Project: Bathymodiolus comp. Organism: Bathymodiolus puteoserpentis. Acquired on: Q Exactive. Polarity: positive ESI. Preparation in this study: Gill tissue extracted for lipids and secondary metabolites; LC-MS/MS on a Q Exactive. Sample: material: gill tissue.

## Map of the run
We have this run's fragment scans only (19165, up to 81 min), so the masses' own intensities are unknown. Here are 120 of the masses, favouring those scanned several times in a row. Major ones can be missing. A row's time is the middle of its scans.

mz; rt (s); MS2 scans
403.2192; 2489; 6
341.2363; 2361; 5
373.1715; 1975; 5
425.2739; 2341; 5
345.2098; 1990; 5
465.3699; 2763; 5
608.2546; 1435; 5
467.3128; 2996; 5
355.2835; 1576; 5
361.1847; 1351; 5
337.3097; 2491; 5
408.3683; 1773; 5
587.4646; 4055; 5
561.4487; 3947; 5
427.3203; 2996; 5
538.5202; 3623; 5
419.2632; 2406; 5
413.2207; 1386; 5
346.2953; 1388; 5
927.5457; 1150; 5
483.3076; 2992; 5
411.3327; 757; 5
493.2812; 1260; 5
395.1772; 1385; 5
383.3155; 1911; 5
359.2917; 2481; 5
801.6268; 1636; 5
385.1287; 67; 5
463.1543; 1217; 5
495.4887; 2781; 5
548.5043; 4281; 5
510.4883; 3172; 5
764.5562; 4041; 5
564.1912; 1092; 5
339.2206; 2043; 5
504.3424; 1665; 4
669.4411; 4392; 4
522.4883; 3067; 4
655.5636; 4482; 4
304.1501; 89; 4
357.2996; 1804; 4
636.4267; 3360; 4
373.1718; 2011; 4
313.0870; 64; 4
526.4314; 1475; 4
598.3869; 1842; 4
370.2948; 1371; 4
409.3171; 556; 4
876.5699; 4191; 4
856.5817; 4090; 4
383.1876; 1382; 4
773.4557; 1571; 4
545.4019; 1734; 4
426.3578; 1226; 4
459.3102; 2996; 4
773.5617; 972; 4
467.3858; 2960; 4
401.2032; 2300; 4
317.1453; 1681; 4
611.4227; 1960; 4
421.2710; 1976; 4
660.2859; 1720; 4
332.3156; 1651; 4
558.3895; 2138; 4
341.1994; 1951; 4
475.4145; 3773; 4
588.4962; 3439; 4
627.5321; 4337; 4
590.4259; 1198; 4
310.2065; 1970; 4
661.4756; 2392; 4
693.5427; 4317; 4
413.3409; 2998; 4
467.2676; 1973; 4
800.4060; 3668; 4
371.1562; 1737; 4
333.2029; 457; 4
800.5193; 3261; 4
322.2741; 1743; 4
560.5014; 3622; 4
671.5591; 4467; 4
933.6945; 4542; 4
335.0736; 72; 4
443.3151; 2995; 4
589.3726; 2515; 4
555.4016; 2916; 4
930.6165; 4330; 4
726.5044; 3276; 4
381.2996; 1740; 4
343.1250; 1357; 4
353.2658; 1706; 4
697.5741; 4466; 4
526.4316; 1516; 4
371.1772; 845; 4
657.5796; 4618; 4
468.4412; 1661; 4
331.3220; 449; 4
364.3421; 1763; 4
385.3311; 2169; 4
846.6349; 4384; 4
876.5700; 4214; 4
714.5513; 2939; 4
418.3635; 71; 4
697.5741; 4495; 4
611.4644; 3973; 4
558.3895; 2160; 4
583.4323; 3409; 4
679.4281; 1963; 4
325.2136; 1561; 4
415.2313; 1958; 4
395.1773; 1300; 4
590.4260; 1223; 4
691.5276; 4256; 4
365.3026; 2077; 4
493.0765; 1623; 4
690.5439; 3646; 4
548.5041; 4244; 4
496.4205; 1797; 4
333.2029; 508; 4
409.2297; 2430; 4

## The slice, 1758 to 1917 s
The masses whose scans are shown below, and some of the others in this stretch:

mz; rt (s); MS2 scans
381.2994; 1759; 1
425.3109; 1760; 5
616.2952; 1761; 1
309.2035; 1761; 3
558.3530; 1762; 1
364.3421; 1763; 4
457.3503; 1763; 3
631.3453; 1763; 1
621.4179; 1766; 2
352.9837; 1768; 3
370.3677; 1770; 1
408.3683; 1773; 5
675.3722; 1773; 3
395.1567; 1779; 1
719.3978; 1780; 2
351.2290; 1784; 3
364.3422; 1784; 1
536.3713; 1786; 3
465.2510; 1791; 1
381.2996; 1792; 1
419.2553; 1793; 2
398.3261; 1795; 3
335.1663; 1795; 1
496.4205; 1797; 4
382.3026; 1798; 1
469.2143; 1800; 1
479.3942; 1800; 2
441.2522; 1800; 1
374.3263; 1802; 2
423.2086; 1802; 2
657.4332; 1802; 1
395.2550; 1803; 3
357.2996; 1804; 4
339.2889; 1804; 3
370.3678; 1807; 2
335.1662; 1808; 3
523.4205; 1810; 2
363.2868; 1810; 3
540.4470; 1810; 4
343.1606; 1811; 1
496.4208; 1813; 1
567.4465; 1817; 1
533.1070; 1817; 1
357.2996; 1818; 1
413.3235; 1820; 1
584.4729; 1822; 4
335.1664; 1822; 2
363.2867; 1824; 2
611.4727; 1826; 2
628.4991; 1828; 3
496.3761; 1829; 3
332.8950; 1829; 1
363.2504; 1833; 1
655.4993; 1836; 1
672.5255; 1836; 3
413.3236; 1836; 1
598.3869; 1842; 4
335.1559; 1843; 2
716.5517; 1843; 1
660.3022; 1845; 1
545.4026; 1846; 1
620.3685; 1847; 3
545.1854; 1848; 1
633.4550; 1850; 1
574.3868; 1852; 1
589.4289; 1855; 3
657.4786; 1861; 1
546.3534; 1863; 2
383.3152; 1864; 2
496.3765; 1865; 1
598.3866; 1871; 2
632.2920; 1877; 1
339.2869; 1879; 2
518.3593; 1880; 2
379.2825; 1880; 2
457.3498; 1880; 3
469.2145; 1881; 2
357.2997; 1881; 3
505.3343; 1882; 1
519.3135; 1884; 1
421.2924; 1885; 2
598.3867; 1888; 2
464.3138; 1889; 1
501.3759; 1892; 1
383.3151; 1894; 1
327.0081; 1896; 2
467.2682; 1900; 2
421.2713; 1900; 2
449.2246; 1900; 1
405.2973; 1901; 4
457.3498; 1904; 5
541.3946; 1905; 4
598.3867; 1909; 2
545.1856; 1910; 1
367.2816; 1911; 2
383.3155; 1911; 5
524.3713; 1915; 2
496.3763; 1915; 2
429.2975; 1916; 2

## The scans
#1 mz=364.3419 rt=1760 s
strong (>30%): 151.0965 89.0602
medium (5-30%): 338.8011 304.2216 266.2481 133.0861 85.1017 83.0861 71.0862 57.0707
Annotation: Tentatively 2-[2-(2-tetradecoxyethoxy)ethoxy]ethanol, CCCCCCCCCCCCCCOCCOCCOCCO or a related isomer (C20H42O4, [M+NH4]+).
Fragment ions: 57.0707: C4H9+; 71.0862: C5H11+; 83.0861: C6H11+; 85.1017: C6H13+; 151.0965: C6H15O4+; 266.2481: C17H32NO+

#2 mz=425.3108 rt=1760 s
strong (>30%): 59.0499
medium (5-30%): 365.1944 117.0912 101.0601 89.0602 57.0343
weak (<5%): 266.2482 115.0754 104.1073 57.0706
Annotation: Likely PPG (7), CC(O)COC(C)COC(C)COC(C)COC(C)COC(C)COC(C)CO (C21H44O8, [M+H]+). Likely class: Organooxygen compounds.
Chance of each structure for C21H44O8 [M+H]+: PPG (7), CC(O)COC(C)COC(C)COC(C)COC(C)COC(C)COC(C)CO, p=0.71; not listed, p=0.29
Fragment ions: 57.0343: C3H5O+; 59.0499: C3H7O+; 89.0602: C4H9O2+ from *COC(C)CO; 101.0601: C5H9O2+; 117.0912: C6H13O2+

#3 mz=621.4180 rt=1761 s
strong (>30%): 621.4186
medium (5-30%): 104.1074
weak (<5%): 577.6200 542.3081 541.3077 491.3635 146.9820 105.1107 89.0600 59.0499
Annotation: The ion is C30H62NaO11+. This ion alone may not settle the call.

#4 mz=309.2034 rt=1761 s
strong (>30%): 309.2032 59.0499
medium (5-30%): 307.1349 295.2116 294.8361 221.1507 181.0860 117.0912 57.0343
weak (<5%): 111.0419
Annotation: Likely formula C16H30O4 ([M+Na]+, ion C16H30NaO4+).
Chance of each structure for C16H30O4 [M+Na]+: 3-butanoyloxydodecanoic acid, CCCCCCCCCC(CC(=O)O)OC(=O)CCC, p=0.15; CCCCCCCCCCC(OC(=O)CCC)C(=O)O (in silico), p=0.03; not listed, p=0.82
Fragment ions: 57.0343: C3H5O+; 59.0499: C3H7O+; 111.0419: C4H8NaO2+; 117.0912: C6H13O2+; 309.2032: precursor

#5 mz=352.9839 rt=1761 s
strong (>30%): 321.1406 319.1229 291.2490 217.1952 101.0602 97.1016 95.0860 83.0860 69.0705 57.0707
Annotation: Small ions: 101.0602 C5H9O2+, 97.1016 C7H13+, 95.0860 C7H11+, 83.0860 C6H11+, 69.0705 C5H9+. Formula: undetermined. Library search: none.

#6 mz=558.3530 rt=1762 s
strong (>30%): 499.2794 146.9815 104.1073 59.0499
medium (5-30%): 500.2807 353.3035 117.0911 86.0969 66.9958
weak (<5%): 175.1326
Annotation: Likely formula C27H54NO7P ([M+Na]+, ion C27H54NNaO7P+).
Fragment ions: 59.0499: C3H7O+; 86.0969: C5H12N+; 104.1073: C5H14NO+; 117.0911: C6H13O2+; 146.9815: C2H5NaO4P+; 175.1326: C9H19O3+; 353.3035: C20H42NaO3+; 499.2794: C24H45NaO7P+ (loss of C3H9N)

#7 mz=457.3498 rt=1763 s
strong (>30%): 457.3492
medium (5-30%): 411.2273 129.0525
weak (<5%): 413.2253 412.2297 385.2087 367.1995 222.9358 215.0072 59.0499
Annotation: Tentative composition C24H50NaO6+. This ion alone may not settle the call.

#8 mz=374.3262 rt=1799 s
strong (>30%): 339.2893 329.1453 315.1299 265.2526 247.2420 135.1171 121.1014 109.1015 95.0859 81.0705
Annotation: Probably MG 18:1, C21H40O4, as [M+NH4]+.
Fragment ions: 81.0705: C6H9+; 95.0859: C7H11+; 109.1015: C8H13+; 121.1014: C9H13+; 135.1171: C10H15+; 247.2420: C18H31+; 265.2526: C18H33O+; 339.2893: C21H39O3+ (loss of H2O + NH3)

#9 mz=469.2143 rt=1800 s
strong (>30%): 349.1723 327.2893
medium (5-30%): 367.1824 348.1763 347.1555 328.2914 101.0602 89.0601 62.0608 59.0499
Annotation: Small ions: 101.0602 C5H9O2+, 89.0601 C4H9O2+. Commonly read as 89.0601 (polyethylene glycol unit), though other structures fit. Formula: undetermined. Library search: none.

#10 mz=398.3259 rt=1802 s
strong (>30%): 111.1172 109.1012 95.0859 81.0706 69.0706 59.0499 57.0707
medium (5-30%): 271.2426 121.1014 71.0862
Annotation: A weak lead: MG 20:3, C23H40O4, [M+NH4]+.
Fragment ions: 57.0707: C4H9+; 59.0499: C3H7O+; 69.0706: C5H9+; 71.0862: C5H11+; 81.0706: C6H9+; 95.0859: C7H11+; 109.1012: C8H13+; 111.1172: C8H15+; 121.1014: C9H13+; 271.2426: C20H31+

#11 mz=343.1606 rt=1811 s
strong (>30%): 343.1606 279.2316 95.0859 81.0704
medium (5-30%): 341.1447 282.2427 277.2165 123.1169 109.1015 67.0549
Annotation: Small ions: 123.1169 C9H15+, 109.1015 C8H13+, 95.0859 C7H11+, 81.0704 C6H9+, 67.0549 C5H7+. Formula: undetermined. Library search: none.

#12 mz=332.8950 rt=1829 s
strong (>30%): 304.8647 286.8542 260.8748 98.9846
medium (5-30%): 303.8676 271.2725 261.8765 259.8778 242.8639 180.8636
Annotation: Likely inorganic or metal-containing ion.

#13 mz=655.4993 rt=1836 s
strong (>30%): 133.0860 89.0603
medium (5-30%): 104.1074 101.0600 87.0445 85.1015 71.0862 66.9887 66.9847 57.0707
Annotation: Tentatively CCCCCCCCCCCCCCOCCOCCOCCOCCOCCOCCOCCOCCOCCOCCO or a related isomer (C34H70O11, [M+H]+).
Fragment ions: 57.0707: C4H9+; 71.0862: C5H11+; 85.1015: C6H13+; 87.0445: C4H7O2+; 89.0603: C4H9O2+; 101.0600: C5H9O2+; 133.0860: C6H13O3+

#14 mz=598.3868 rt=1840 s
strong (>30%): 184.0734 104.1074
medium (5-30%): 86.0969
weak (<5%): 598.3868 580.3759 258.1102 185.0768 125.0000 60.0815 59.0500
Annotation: Lipid: LPC 24:5 (C32H56NO7P, [M+H]+).
Fragment ions: 86.0969: C5H12N+; 104.1074: C5H14NO+; 184.0734: C5H15NO4P+; 598.3868: precursor

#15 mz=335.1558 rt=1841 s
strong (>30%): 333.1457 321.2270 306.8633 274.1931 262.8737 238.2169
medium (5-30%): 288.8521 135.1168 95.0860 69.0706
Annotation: Small ions: 135.1168 C10H15+, 95.0860 C7H11+, 69.0706 C5H9+. Formula: undetermined. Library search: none.

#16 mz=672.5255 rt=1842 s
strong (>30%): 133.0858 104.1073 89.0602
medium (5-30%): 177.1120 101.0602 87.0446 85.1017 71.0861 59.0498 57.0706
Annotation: Comes out with scan 13, and together they fit one molecule, C34H70O11, as [M+H]+ there and [M+NH4]+ here. The ion is then C34H74NO11+.
Fragment ions: 57.0706: C4H9+; 59.0498: C3H7O+; 71.0861: C5H11+; 85.1017: C6H13+; 87.0446: C4H7O2+; 89.0602: C4H9O2+; 101.0602: C5H9O2+; 133.0858: C6H13O3+; 177.1120: C8H17O4+

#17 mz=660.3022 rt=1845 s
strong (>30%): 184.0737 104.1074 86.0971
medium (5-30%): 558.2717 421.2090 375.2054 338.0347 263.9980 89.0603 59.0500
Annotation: Small ions: 104.1074 C5H14NO+, 89.0603 C4H9O2+, 86.0971 C5H12N+. Commonly read as 104.1074 (choline), though other structures fit. Formula: undetermined. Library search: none.

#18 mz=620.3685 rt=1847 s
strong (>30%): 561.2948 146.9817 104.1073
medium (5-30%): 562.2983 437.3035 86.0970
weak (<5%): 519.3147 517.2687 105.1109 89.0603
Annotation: Elutes with scan 14, and together they fit one molecule, C32H56NO7P, as [M+H]+ there and [M+Na]+ here. A weak lead: LPC 24:5, C32H56NO7P, [M+Na]+.
Fragment ions: 86.0970: C5H12N+; 104.1073: C5H14NO+; 146.9817: C2H5NaO4P+

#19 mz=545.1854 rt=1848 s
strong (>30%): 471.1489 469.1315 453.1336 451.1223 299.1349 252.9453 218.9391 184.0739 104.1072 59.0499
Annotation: Small ions: 104.1072 C5H14NO+. Commonly read as 104.1072 (choline), though other structures fit. Formula: undetermined. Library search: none.

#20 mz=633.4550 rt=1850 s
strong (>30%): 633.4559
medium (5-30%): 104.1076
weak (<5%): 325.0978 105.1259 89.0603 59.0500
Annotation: Small ions: 104.1076 C5H14NO+, 89.0603 C4H9O2+. Commonly read as 104.1076 (choline), 89.0603 (polyethylene glycol unit), though other structures fit. Formula: undetermined. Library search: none.

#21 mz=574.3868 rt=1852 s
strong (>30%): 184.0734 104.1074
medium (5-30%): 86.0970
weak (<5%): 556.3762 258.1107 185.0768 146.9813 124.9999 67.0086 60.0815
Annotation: Likely formula C30H56NO7P ([M+H]+, ion C30H57NO7P+).
Fragment ions: 86.0970: C5H12N+; 104.1074: C5H14NO+; 184.0734: C5H15NO4P+; 556.3762: C30H55NO6P+ (loss of H2O)

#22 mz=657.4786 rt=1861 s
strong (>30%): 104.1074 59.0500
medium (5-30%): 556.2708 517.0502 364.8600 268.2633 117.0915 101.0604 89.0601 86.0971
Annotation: Small ions: 117.0915 C6H13O2+, 104.1074 C5H14NO+, 101.0604 C5H9O2+, 89.0601 C4H9O2+, 86.0971 C5H12N+. Commonly read as 104.1074 (choline), though other structures fit. Formula: undetermined. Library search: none.

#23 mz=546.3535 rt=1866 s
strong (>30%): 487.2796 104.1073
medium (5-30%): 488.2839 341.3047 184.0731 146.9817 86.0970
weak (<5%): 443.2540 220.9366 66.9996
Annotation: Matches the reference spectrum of LPC 18:0: C26H54NO7P, ion [M+Na]+. The spectrum gives chain length, not branching or attachment site.
Fragment ions: 86.0970: C5H12N+; 104.1073: C5H14NO+; 146.9817: C2H5NaO4P+; 487.2796: C23H45NaO7P+ (loss of C3H9N)

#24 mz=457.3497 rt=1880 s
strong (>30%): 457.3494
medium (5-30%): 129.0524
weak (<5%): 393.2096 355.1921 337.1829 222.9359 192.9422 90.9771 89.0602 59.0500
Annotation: Tentative composition C24H50NaO6+. This ion alone may not settle the call.
Fragment ions: 59.0500: C3H7O+; 129.0524: C4H10NaO3+; 457.3494: precursor

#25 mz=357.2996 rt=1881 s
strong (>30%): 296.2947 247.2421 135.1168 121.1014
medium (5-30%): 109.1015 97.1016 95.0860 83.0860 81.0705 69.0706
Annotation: The ion is C21H41O4+. Likely class: Glycerolipids.
Fragment ions: 69.0706: C5H9+; 81.0705: C6H9+; 83.0860: C6H11+; 95.0860: C7H11+; 97.1016: C7H13+; 109.1015: C8H13+; 121.1014: C9H13+; 135.1168: C10H15+; 247.2421: C18H31+

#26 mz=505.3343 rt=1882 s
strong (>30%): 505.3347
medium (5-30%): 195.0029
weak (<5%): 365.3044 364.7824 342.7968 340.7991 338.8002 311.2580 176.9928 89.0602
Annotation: Tentative composition C24H50NaO9+. This ion alone may not settle the call.

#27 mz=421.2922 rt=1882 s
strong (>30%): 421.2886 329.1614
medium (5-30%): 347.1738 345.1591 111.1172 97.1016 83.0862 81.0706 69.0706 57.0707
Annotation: Small ions: 111.1172 C8H15+, 97.1016 C7H13+, 83.0862 C6H11+, 81.0706 C6H9+, 69.0706 C5H9+. Formula: undetermined. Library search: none.

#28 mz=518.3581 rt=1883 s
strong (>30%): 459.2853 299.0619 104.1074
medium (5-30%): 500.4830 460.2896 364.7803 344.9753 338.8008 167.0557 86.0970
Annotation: Likely formula C25H54NO6P ([M+Na]+, ion C25H54NNaO6P+). Likely class: Glycerophospholipids.
Fragment ions: 86.0970: C5H12N+; 104.1074: C5H14NO+; 459.2853: C22H45NaO6P+ (loss of C3H9N)

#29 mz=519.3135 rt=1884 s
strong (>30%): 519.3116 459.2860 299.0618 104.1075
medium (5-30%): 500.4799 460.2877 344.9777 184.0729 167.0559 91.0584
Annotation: Likely siloxane background ion. A better scan would help confirm this.

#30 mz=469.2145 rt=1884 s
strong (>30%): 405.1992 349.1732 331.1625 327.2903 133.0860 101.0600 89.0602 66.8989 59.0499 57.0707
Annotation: Mass differences fit CH2O2 + H2O to 405.1992. Small ions: 133.0860 C6H13O3+, 101.0600 C5H9O2+, 89.0602 C4H9O2+. Commonly read as 133.0860 (polyethylene glycol unit), 89.0602 (polyethylene glycol unit), though other structures fit. Formula: undetermined. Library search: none.

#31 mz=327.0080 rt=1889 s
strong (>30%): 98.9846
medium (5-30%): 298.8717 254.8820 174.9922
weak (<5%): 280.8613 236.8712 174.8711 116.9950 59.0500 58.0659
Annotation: Tentative composition C9H19Cl3O4P+.

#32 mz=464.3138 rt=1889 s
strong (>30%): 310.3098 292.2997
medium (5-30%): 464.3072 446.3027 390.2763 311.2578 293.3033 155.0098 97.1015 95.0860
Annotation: The ion is C23H47NO6P+.

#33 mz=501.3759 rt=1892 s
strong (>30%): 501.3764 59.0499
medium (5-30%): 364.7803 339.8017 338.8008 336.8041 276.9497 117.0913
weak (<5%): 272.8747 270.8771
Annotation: Small ions: 117.0913 C6H13O2+. Formula: undetermined. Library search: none.

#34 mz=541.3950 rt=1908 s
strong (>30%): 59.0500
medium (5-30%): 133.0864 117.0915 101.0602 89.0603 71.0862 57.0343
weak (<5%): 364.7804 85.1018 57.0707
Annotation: [M+H]+ of C27H56O10; probably PPG (9), CC(O)COC(C)COC(C)COC(C)COC(C)COC(C)COC(C)COC(C)COC(C)CO or a near isomer.
Chance of each structure for C27H56O10 [M+H]+: PPG (9), CC(O)COC(C)COC(C)COC(C)COC(C)COC(C)COC(C)COC(C)COC(C)CO, p=0.50; not listed, p=0.50
Fragment ions: 57.0343: C3H5O+; 59.0500: C3H7O+; 71.0862: C5H11+; 89.0603: C4H9O2+; 101.0602: C5H9O2+; 117.0915: C6H13O2+; 133.0864: C6H13O3+

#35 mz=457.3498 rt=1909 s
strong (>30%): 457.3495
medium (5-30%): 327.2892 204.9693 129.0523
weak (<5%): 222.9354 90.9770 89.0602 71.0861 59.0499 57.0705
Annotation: Tentative composition C24H50NaO6+.
Fragment ions: 57.0705: C4H9+; 59.0499: C3H7O+; 71.0861: C5H11+; 129.0523: C4H10NaO3+; 457.3495: precursor

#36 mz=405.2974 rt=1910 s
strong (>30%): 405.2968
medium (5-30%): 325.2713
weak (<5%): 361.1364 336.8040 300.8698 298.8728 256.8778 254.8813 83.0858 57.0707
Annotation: The ion is C23H42NaO4+. This ion alone may not settle the call.

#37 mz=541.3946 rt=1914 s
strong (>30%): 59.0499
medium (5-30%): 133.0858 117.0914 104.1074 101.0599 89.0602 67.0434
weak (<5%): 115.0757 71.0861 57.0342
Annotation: [M+H]+ of C27H56O10; probably PPG (9), CC(O)COC(C)COC(C)COC(C)COC(C)COC(C)COC(C)COC(C)COC(C)CO or a near isomer. Likely class: Organooxygen compounds.
Chance of each structure for C27H56O10 [M+H]+: PPG (9), CC(O)COC(C)COC(C)COC(C)COC(C)COC(C)COC(C)COC(C)COC(C)CO, p=0.49; not listed, p=0.51
Fragment ions: 59.0499: C3H7O+; 89.0602: C4H9O2+; 101.0599: C5H9O2+; 117.0914: C6H13O2+; 133.0858: C6H13O3+

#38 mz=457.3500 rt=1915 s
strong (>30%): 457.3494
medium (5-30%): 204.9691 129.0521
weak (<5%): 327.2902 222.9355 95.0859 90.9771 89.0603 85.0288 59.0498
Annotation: Tentative composition C24H50NaO6+.
Fragment ions: 59.0498: C3H7O+; 85.0288: C4H5O2+; 95.0859: C7H11+; 129.0521: C4H10NaO3+; 327.2902: C20H39O3+; 457.3494: precursor

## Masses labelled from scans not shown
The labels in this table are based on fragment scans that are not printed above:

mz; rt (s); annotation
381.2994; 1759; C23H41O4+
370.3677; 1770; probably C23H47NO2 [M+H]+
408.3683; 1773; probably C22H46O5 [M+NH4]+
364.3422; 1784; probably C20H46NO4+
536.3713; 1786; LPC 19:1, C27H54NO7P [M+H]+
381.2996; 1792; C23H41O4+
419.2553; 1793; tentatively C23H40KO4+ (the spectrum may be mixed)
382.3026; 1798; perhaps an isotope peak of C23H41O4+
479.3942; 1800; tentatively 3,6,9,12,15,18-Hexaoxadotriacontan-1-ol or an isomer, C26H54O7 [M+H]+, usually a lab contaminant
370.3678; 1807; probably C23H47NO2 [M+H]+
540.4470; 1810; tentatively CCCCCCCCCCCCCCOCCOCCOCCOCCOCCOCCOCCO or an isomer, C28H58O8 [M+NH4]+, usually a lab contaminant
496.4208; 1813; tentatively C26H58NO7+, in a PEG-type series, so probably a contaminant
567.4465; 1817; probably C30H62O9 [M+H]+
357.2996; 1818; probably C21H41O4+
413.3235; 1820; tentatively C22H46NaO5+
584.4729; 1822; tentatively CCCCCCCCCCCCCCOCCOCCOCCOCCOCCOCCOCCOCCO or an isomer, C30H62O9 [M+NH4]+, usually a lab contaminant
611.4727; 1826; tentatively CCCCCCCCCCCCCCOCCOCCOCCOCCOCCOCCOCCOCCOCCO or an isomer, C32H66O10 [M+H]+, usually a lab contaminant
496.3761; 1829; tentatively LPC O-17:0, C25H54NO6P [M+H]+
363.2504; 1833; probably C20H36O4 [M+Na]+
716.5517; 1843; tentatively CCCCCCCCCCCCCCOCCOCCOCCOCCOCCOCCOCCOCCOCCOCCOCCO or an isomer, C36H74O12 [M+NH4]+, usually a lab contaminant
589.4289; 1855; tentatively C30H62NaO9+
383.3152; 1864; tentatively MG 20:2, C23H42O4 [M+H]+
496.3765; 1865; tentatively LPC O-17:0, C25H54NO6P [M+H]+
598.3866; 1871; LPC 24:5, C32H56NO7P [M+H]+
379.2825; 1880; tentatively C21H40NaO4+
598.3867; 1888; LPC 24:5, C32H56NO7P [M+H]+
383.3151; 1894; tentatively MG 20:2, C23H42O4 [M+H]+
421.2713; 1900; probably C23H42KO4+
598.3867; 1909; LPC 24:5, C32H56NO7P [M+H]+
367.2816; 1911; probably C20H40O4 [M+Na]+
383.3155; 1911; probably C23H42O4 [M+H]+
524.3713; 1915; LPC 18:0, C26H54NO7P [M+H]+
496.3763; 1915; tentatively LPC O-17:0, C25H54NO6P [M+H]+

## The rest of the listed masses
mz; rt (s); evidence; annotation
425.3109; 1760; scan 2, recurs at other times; likely PPG (7), C21H44O8 [M+H]+, usually a lab contaminant (perhaps background, or a peak's tail)
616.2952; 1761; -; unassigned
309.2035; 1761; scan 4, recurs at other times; probably C16H30O4 [M+Na]+ (perhaps background, or a peak's tail)
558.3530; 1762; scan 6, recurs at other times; probably C27H54NO7P [M+Na]+ (perhaps background, or a peak's tail)
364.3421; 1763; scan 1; tentatively 2-[2-(2-tetradecoxyethoxy)ethoxy]ethanol or an isomer, C20H42O4 [M+NH4]+, usually a lab contaminant
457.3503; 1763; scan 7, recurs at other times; tentatively C24H50NaO6+ (perhaps background, or a peak's tail)
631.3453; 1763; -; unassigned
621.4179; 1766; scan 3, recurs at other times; probably C30H62NaO11+ (perhaps background, or a peak's tail)
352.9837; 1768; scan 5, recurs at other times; unassigned (perhaps background, or a peak's tail)
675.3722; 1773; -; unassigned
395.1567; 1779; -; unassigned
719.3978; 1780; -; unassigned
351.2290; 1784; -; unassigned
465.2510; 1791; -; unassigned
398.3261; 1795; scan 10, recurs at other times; tentatively MG 20:3, C23H40O4 [M+NH4]+ (perhaps background, or a peak's tail)
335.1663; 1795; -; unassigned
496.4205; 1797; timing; probably [M+NH4]+ of the molecule that gives 479.3942 (tentatively 3,6,9,12,15,18-Hexaoxadotriacontan-1-ol or an isomer), usually a lab contaminant
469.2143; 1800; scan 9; unassigned
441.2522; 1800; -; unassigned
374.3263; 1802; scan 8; likely MG 18:1, C21H40O4 [M+NH4]+
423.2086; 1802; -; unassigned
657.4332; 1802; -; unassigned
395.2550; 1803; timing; probably [M+K]+ of the molecule that gives 374.3263 (likely MG 18:1)
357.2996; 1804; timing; probably [M+H]+ of the molecule that gives 374.3263 (likely MG 18:1)
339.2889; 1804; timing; probably [M+H-H2O]+ of the molecule that gives 374.3263 (likely MG 18:1)
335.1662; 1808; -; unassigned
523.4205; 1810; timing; probably [M+H]+ of the molecule that gives 540.4470 (tentatively CCCCCCCCCCCCCCOCCOCCOCCOCCOCCOCCOCCO or an isomer), usually a lab contaminant
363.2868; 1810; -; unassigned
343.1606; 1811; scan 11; unassigned
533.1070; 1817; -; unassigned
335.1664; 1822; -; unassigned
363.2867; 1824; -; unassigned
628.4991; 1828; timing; probably [M+NH4]+ of the molecule that gives 611.4727 (tentatively CCCCCCCCCCCCCCOCCOCCOCCOCCOCCOCCOCCOCCOCCO or an isomer), usually a lab contaminant
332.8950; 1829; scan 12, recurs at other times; probably an inorganic or metal-containing ion (perhaps background, or a peak's tail)
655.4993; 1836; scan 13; tentatively CCCCCCCCCCCCCCOCCOCCOCCOCCOCCOCCOCCOCCOCCOCCO or an isomer, C34H70O11 [M+H]+, usually a lab contaminant
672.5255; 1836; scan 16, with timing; probably [M+NH4]+ of the molecule that gives 655.4993 (C34H70O11), usually a lab contaminant
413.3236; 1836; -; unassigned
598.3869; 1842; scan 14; LPC 24:5, C32H56NO7P [M+H]+
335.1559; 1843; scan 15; unassigned
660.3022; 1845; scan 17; unassigned
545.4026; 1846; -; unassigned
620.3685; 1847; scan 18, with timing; probably [M+Na]+ of the molecule that gives 598.3869 (LPC 24:5)
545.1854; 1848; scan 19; unassigned
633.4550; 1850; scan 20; unassigned
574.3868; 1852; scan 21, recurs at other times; probably C30H56NO7P [M+H]+ (perhaps background, or a peak's tail)
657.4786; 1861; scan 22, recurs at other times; unassigned (perhaps background, or a peak's tail)
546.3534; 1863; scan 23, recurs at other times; putatively LPC 18:0, C26H54NO7P [M+Na]+ (perhaps background, or a peak's tail)
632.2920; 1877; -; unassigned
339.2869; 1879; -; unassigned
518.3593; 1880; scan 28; probably C25H54NO6P [M+Na]+
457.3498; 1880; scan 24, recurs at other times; tentatively C24H50NaO6+ (perhaps background, or a peak's tail)
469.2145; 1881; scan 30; unassigned
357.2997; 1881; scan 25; C21H41O4+
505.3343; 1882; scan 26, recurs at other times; tentatively C24H50NaO9+ (perhaps background, or a peak's tail)
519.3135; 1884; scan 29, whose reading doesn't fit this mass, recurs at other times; unassigned (perhaps background, or a peak's tail)
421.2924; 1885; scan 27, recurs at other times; unassigned (perhaps background, or a peak's tail)
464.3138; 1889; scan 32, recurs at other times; probably C23H47NO6P+ (perhaps background, or a peak's tail)
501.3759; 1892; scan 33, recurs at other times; unassigned (perhaps background, or a peak's tail)
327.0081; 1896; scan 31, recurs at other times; tentatively C9H19Cl3O4P+ (perhaps background, or a peak's tail)
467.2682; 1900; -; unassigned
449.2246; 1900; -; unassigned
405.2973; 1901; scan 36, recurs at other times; probably C23H42NaO4+ (perhaps background, or a peak's tail)
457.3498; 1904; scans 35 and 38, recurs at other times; tentatively C24H50NaO6+ (perhaps background, or a peak's tail)
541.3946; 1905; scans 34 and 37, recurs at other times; likely PPG (9) or an isomer, C27H56O10 [M+H]+, usually a lab contaminant (perhaps background, or a peak's tail)
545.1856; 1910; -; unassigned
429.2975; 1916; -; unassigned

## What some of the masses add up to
- At 1800 s, 2 masses probably come from one molecule, tentatively 3,6,9,12,15,18-Hexaoxadotriacontan-1-ol or an isomer (C26H54O7), usually a lab contaminant: 479.3942 [M+H]+ and 496.4205 [M+NH4]+.
- At 1802 s, 4 masses probably come from one molecule, likely MG 18:1 (C21H40O4): 374.3263 [M+NH4]+, 357.2996 [M+H]+, 395.2550 [M+K]+ and 339.2889 [M+H-H2O]+.
- At 1810 s, 2 masses probably come from one molecule, tentatively CCCCCCCCCCCCCCOCCOCCOCCOCCOCCOCCOCCO or an isomer (C28H58O8), usually a lab contaminant: 540.4470 [M+NH4]+ and 523.4205 [M+H]+.
- At 1826 s, 2 masses probably come from one molecule, tentatively CCCCCCCCCCCCCCOCCOCCOCCOCCOCCOCCOCCOCCOCCO or an isomer (C32H66O10), usually a lab contaminant: 611.4727 [M+H]+ and 628.4991 [M+NH4]+.
- At 1836 s, 2 masses probably come from one molecule, tentatively CCCCCCCCCCCCCCOCCOCCOCCOCCOCCOCCOCCOCCOCCOCCO or an isomer (C34H70O11), usually a lab contaminant: 655.4993 [M+H]+ and 672.5255 [M+NH4]+.
- At 1842 s, 2 masses probably come from one molecule, LPC 24:5 (C32H56NO7P): 598.3869 [M+H]+ and 620.3685 [M+Na]+.